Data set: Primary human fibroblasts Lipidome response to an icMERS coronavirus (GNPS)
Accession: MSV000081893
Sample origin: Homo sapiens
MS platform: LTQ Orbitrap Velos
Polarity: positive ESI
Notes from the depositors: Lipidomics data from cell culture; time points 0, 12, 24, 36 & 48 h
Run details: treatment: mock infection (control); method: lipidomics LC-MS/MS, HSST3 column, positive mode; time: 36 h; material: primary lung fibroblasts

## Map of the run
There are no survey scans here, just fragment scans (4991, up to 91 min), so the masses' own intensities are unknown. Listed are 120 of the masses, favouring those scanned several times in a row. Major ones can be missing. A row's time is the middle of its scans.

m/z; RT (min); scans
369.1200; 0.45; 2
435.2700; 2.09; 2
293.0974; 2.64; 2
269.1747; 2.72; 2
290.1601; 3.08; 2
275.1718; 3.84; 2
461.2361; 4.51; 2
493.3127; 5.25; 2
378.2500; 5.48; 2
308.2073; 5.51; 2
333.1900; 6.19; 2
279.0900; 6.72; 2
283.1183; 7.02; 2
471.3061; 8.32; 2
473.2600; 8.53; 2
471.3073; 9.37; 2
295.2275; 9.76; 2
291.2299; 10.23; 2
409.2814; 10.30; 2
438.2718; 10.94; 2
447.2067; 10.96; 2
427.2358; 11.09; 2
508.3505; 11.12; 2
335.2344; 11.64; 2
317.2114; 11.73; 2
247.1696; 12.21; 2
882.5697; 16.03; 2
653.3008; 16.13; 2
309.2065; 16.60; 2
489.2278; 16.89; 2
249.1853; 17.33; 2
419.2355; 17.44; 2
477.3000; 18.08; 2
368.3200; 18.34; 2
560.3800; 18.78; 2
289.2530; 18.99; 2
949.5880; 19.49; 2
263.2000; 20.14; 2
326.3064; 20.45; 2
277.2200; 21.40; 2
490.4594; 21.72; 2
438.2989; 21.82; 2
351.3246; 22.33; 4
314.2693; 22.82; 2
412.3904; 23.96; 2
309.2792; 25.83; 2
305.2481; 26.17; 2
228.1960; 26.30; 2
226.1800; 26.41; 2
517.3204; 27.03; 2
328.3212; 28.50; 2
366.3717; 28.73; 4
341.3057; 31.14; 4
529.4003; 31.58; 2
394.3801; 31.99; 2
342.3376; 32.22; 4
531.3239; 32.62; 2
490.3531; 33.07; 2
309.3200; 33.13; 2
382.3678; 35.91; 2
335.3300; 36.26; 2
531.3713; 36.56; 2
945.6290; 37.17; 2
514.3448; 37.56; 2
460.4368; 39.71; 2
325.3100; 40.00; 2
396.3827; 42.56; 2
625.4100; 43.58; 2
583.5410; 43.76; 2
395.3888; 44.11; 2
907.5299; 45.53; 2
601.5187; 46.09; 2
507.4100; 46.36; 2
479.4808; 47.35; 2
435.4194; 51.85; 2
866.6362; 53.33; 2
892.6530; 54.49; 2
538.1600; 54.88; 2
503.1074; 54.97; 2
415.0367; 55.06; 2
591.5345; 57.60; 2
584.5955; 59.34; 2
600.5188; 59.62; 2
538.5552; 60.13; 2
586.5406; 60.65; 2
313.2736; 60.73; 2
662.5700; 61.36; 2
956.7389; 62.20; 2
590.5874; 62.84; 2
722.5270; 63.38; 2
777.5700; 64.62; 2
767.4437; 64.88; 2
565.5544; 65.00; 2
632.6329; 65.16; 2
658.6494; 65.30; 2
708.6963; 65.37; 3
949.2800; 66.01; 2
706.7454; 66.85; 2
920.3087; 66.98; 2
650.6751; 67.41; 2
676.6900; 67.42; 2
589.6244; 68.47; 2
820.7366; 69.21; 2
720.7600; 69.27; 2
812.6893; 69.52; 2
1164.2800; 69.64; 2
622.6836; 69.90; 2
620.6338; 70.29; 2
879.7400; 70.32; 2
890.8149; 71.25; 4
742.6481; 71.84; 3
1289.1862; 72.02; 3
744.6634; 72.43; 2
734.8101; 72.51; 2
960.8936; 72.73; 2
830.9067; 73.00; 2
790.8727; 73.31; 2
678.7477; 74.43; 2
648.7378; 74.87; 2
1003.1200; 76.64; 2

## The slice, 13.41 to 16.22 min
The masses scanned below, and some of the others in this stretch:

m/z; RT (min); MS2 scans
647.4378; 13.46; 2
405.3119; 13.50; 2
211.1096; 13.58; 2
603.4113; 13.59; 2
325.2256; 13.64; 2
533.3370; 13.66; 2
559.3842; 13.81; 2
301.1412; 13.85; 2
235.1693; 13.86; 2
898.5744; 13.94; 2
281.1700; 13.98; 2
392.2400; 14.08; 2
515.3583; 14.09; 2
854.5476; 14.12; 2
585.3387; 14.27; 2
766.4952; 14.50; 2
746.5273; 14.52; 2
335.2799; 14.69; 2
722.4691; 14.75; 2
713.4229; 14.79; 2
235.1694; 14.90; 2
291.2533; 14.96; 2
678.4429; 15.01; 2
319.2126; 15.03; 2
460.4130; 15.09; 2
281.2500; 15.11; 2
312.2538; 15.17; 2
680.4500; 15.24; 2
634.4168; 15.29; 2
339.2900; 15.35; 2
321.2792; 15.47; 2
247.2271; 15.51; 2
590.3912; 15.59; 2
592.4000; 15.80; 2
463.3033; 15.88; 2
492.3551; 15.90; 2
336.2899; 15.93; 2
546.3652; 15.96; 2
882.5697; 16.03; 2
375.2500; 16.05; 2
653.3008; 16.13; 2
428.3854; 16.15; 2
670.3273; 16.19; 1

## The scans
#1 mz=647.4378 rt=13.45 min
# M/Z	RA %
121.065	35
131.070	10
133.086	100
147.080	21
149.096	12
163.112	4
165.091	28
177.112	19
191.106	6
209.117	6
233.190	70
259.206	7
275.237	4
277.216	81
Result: Tentatively Oxtoxynol-10, CC(C)(C)CC(C)(C)c1ccc(OCCOCCOCCOCCOCCOCCOCCOCCOCCOCCO)cc1 or a related isomer (C34H62O11, [M+H]+).
Chance of each structure for C34H62O11 [M+H]+: Oxtoxynol-10, CC(C)(C)CC(C)(C)c1ccc(OCCOCCOCCOCCOCCOCCOCCOCCOCCOCCO)cc1: 38%; CCCCCCCCc1ccc(OCCOCCOCCOCCOCCOCCOCCOCCOCCOCCO)cc1: 10%; CC(C)(C)CC(C)(C)c1ccccc1OCCOCCOCCOCCOCCOCCOCCOCCOCCOCCO: 4%; none of these: 48%
Peaks: 121.065: C8H9O+; 131.070: C6H11O3+; 133.086: C6H13O3+; 147.080: C10H11O+; 149.096: C10H13O+; 163.112: C11H15O+; 165.091: C10H13O2+; 177.112: C8H17O4+; 191.106: C12H15O2+; 209.117: C12H17O3+; 233.190: C16H25O+; 259.206: C18H27O+; 275.237: C19H31O+; 277.216: C18H29O2+

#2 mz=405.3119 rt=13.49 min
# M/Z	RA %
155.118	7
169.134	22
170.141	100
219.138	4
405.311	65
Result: Tentative formulas, best first: C24H41N2O3+ 0.72. Top candidate: [M+H]+ of C24H40N2O3. Assuming C24H41N2O3+: peaks explained: 219.138 C14H19O2+, 169.134 C9H17N2O+, 155.118 C8H15N2O+. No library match.

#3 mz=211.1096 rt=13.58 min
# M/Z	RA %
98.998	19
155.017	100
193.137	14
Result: Tentative composition C8H20O4P+. A better scan would help confirm this. Much of the strong signal is not assigned to this ion.

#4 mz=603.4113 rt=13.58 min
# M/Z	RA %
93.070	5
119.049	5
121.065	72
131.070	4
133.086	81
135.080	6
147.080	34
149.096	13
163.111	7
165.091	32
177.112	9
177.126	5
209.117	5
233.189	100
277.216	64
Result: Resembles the [M+H]+ spectrum of Nonoxynol-9 (CCCCCCCCCc1ccc(OCCOCCOCCOCCOCCOCCOCCOCCOCCO)cc1, m/z 617.4259); the precursor differs by -CH2. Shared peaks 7, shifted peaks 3. So [M+H]+ of C32H58O10. The link is tentative.
Peaks: 121.065: C8H9O+; 133.086: C6H13O3+; 147.080: C10H11O+; 165.091: C10H13O2+; 177.112: C8H17O4+; 209.117: C12H17O3+; 233.189: C16H25O+; 277.216: C18H29O2+

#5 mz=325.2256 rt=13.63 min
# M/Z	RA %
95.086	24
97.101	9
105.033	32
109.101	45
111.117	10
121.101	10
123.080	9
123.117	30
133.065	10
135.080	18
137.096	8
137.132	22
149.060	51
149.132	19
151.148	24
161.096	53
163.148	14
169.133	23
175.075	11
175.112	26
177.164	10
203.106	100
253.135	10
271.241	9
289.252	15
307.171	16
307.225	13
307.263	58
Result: Low-mass fragments fit 163.148 C12H19+, 151.148 C11H19+, 149.132 C11H17+, 137.132 C10H17+, 123.117 C9H15+, 121.101 C9H13+, 111.117 C8H15+, 109.101 C8H13+, 97.101 C7H13+, 95.086 C7H11+. No formula scored well. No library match.

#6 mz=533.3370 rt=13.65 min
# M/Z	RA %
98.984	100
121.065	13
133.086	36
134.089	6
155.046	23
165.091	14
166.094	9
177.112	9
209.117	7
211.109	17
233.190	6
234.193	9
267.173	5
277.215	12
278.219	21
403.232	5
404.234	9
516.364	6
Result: Tentative composition C24H55O8P2+.
Peaks: 98.984: H4O4P+; 121.065: C8H9O+; 133.086: C6H13O3+; 155.046: C4H12O4P+; 165.091: C10H13O2+; 177.112: C8H17O4+; 209.117: C12H17O3+; 211.109: C8H20O4P+; 233.190: C16H25O+; 277.215: C18H29O2+

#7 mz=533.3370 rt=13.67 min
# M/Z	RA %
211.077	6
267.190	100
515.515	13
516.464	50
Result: Tentative composition C24H55O8P2+. A better scan would help confirm this. Much of the strong signal is not assigned to this ion.

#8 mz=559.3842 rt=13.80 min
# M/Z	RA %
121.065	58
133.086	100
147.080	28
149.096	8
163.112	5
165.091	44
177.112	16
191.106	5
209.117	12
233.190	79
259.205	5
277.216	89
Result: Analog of Nonoxynol-9 (CCCCCCCCCc1ccc(OCCOCCOCCOCCOCCOCCOCCOCCOCCO)cc1); mass difference -58.0419, -C3H6O. 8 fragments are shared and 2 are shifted. Likely C30H54O9, observed as [M+H]+. The formula is firmer than the structure.
Peaks: 121.065: C8H9O+; 133.086: C6H13O3+; 147.080: C10H11O+; 165.091: C10H13O2+; 177.112: C8H17O4+; 209.117: C12H17O3+; 233.190: C16H25O+; 277.216: C18H29O2+

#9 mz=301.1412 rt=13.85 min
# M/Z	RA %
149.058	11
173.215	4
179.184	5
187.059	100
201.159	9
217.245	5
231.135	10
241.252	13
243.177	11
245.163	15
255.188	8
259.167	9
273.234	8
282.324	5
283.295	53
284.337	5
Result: Composition C16H22NaO4+; not identified further. A better scan would help confirm this.

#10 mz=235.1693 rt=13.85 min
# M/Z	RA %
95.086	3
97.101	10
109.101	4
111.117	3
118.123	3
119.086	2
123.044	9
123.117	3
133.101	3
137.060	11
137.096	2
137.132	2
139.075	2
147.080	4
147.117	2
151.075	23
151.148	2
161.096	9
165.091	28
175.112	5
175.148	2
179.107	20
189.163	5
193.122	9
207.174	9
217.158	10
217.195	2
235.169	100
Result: C15H23O2+; most likely C15H22O2 as [M+H]+. No structure assigned.
Peaks: 95.086: C7H11+; 97.101: C7H13+; 109.101: C8H13+; 111.117: C8H15+; 119.086: C9H11+; 123.044: C7H7O2+; 123.117: C9H15+; 133.101: C10H13+; 137.060: C8H9O2+ (C7H14 lost); 137.096: C9H13O+ (C6H10O lost); 137.132: C10H17+ (C5H6O2 lost); 139.075: C8H11O2+ (C7H12 lost); 147.080: C10H11O+ (C5H12O lost); 147.117: C11H15+ (C4H8O2 lost); 151.075: C9H11O2+ (C6H12 lost); 151.148: C11H19+ (C4H4O2 lost); 161.096: C11H13O+ (C4H10O lost); 165.091: C10H13O2+ (C5H10 lost); 175.112: C12H15O+ (C3H8O lost); 175.148: C13H19+ (C2H4O2 lost); 179.107: C11H15O2+ (C4H8 lost); 189.163: C14H21+ (CH2O2 lost); 193.122: C12H17O2+ (C3H6 lost); 207.174: C14H23O+ (CO lost); 217.158: C15H21O+ (H2O lost); 235.169: C15H23O2+ precursor

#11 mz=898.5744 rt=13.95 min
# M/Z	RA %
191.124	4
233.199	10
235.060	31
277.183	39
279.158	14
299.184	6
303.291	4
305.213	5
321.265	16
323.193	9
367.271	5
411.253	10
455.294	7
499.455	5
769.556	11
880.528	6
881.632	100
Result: Composition C44H84NO17+; not identified further. A better scan would help confirm this.
Peaks: 235.060: C12H11O5+; 277.183: C20H23N+•; 279.158: C16H23O4+; 299.184: C16H27O5+; 303.291: C18H39O3+; 305.213: C19H29O3+; 321.265: C17H37O5+; 367.271: C18H39O7+; 411.253: C26H35O4+; 455.294: C32H39O2+

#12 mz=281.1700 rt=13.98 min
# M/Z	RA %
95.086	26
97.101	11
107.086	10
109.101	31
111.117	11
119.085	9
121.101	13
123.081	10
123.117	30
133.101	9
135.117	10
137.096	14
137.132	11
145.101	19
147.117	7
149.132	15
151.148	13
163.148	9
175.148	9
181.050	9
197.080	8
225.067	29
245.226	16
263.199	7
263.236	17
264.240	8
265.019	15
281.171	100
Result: Low-mass fragments fit 151.148 C11H19+, 149.132 C11H17+, 147.117 C11H15+, 145.101 C11H13+, 137.132 C10H17+, 133.101 C10H13+, 123.117 C9H15+, 121.101 C9H13+, 119.085 C9H11+, 111.117 C8H15+, 109.101 C8H13+, 107.086 C8H11+, 97.101 C7H13+, 95.086 C7H11+. No formula scored well. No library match.

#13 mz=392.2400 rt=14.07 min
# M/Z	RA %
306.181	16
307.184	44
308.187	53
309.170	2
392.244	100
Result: Tentative formulas, best first: C17H34N3O7+ 0.09. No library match.

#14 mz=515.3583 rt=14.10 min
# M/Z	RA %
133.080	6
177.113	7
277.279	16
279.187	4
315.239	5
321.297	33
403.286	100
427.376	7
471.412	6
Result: [M+H]+ of C28H50O8; best candidate, uncertain: CC(C)(C)CC(C)(C)c1ccc(OCCOCCOCCOCCOCCOCCOCCO)cc1. Class: Benzene and substituted derivatives. A better scan would help confirm this.
Chance of each structure for C28H50O8 [M+H]+: CC(C)(C)CC(C)(C)c1ccc(OCCOCCOCCOCCOCCOCCOCCO)cc1: 61%; CCCCCCCCc1ccc(OCCOCCOCCOCCOCCOCCOCCO)cc1: 3%; none of these: 36%
Peaks: 403.286: C25H39O4+; 427.376: C26H51O4+ (C2O4 lost)

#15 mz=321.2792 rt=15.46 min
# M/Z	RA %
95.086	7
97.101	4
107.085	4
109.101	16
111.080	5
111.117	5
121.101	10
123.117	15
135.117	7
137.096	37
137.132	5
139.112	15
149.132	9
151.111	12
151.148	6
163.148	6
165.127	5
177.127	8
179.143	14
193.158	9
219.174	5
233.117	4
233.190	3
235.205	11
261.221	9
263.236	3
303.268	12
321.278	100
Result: C21H37O2+; most likely C21H36O2 as [M+H]+. No structure assigned.
Peaks: 95.086: C7H11+; 97.101: C7H13+; 107.085: C8H11+; 109.101: C8H13+; 111.080: C7H11O+; 111.117: C8H15+; 121.101: C9H13+; 123.117: C9H15+; 135.117: C10H15+; 137.096: C9H13O+; 137.132: C10H17+; 139.112: C9H15O+; 149.132: C11H17+; 151.111: C10H15O+; 151.148: C11H19+; 163.148: C12H19+; 165.127: C11H17O+; 177.127: C12H17O+; 179.143: C12H19O+; 193.158: C13H21O+; 219.174: C15H23O+; 233.190: C16H25O+ (C5H12O lost); 235.205: C16H27O+ (C5H10O lost); 261.221: C18H29O+ (C3H8O lost); 263.236: C18H31O+ (C3H6O lost); 303.268: C21H35O+ (H2O lost); 321.278: C21H37O2+ precursor

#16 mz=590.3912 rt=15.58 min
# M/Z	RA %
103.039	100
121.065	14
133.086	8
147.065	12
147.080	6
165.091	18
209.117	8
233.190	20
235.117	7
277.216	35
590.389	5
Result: C30H56NO10+; most likely C30H52O10 as [M+NH4]+. No structure assigned. Class: Benzene and substituted derivatives.
Chance of each structure for C30H52O10 [M+NH4]+: CC(C)(C)CC(C)(C)c1ccc(OCCOCCOCCOCCOCCOCCOCCOCC(=O)O)cc1 (in silico): 20%; CCCCCCCCc1ccc(OCCOCCOCCOCCOCCOCCOCCOCC(=O)O)cc1: 8%; none of these: 72%
Peaks: 103.039: C4H7O3+; 121.065: C8H9O+; 133.086: C6H13O3+; 147.065: C6H11O4+; 147.080: C10H11O+; 165.091: C10H13O2+; 209.117: C12H17O3+; 233.190: C16H25O+; 235.117: C10H19O6+; 277.216: C18H29O2+; 590.389: C30H56NO10+ precursor

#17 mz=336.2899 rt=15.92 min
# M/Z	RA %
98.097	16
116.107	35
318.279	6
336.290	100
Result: C21H38NO2+; most likely C21H37NO2 as [M+H]+. No structure assigned.
Peaks: 98.097: C6H12N+; 116.107: C6H14NO+; 318.279: C21H36NO+ (H2O lost); 336.290: C21H38NO2+ precursor

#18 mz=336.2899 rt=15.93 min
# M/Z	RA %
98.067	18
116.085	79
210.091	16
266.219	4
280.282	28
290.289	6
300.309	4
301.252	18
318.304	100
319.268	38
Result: Tentative composition C21H38NO2+.

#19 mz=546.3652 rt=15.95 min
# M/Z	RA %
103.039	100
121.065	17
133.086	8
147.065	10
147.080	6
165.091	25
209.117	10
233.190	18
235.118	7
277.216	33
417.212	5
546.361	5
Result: C28H52NO9+; most likely C28H48O9 as [M+NH4]+. No structure assigned. Class: Benzene and substituted derivatives.
Chance of each structure for C28H48O9 [M+NH4]+: CC(C)(C)CC(C)(C)c1ccc(OCCOCCOCCOCCOCCOCCOCC(=O)O)cc1 (in silico): 21%; none of these: 79%
Peaks: 103.039: C4H7O3+; 121.065: C8H9O+; 133.086: C6H13O3+; 147.065: C6H11O4+; 147.080: C10H11O+; 165.091: C10H13O2+; 209.117: C12H17O3+; 233.190: C16H25O+; 235.118: C10H19O6+; 277.216: C18H29O2+; 417.212: C20H33O9+; 546.361: C28H52NO9+ precursor

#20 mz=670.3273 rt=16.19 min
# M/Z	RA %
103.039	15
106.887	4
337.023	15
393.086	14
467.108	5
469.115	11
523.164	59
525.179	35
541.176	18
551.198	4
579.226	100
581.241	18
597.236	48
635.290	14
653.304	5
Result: Formula C35H40FN9O4 ([M+H]+), rings plus double bonds: 20. No structure assigned.
Peaks: 103.039: C4H7O3+; 469.115: C23H14FN8O3+; 523.164: C29H22FN5O4+•; 525.179: C27H22FN8O3+; 541.176: C27H22FN8O4+; 579.226: C33H30FN5O4+•; 581.241: C31H30FN8O3+ (C4H11NO lost); 597.236: C31H30FN8O4+ (C4H11N lost); 635.290: C35H36FN8O3+ (H2O + NH3 lost); 653.304: C35H38FN8O4+ (NH3 lost)

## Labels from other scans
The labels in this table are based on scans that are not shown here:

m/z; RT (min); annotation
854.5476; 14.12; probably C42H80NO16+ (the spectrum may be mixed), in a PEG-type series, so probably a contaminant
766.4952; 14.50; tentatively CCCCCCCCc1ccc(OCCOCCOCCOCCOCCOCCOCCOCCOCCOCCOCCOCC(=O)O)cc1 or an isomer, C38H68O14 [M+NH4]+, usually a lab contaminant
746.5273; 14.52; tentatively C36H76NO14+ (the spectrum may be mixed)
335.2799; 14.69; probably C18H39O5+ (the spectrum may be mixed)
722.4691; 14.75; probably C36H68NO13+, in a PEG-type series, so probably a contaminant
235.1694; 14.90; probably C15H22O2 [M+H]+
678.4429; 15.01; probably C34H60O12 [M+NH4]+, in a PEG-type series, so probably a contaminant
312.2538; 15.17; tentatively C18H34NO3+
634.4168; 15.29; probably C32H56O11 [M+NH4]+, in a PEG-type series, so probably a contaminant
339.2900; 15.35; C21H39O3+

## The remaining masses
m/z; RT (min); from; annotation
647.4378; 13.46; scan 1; tentatively Oxtoxynol-10 or an isomer, C34H62O11 [M+H]+, usually a lab contaminant
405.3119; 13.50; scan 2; not assigned
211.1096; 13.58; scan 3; tentatively C8H20O4P+ (the spectrum may be mixed)
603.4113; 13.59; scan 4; probably C32H58O10 [M+H]+
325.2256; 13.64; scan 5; not assigned
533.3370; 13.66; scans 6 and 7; tentatively C24H55O8P2+
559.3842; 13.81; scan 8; probably C30H54O9 [M+H]+
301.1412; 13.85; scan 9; probably C16H22NaO4+
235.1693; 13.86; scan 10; probably C15H22O2 [M+H]+
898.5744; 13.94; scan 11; probably C44H84NO17+, in a PEG-type series, so probably a contaminant
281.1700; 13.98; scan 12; not assigned
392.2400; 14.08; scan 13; not assigned
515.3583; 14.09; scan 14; tentatively CC(C)(C)CC(C)(C)c1ccc(OCCOCCOCCOCCOCCOCCOCCO)cc1, C28H50O8 [M+H]+, usually a lab contaminant
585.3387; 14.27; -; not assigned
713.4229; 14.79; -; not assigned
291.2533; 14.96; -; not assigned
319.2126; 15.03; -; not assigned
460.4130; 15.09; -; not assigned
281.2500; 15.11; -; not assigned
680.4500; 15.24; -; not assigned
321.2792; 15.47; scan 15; probably C21H36O2 [M+H]+
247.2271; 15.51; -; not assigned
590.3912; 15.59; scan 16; probably C30H52O10 [M+NH4]+, in a PEG-type series, so probably a contaminant
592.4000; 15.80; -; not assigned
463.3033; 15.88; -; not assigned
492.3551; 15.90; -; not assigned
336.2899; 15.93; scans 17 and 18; probably C21H37NO2 [M+H]+
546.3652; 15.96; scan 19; probably C28H48O9 [M+NH4]+, in a PEG-type series, so probably a contaminant
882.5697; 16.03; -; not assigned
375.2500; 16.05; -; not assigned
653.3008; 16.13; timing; probably [M+H-NH3]+ of the molecule that gives 670.3273 (C35H40FN9O4)
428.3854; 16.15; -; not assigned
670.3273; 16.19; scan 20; probably C35H40FN9O4 [M+H]+

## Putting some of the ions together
- At 16.19 min, 2 masses probably come from one molecule, C35H40FN9O4: 670.3273 [M+H]+ and 653.3008 [M+H-NH3]+.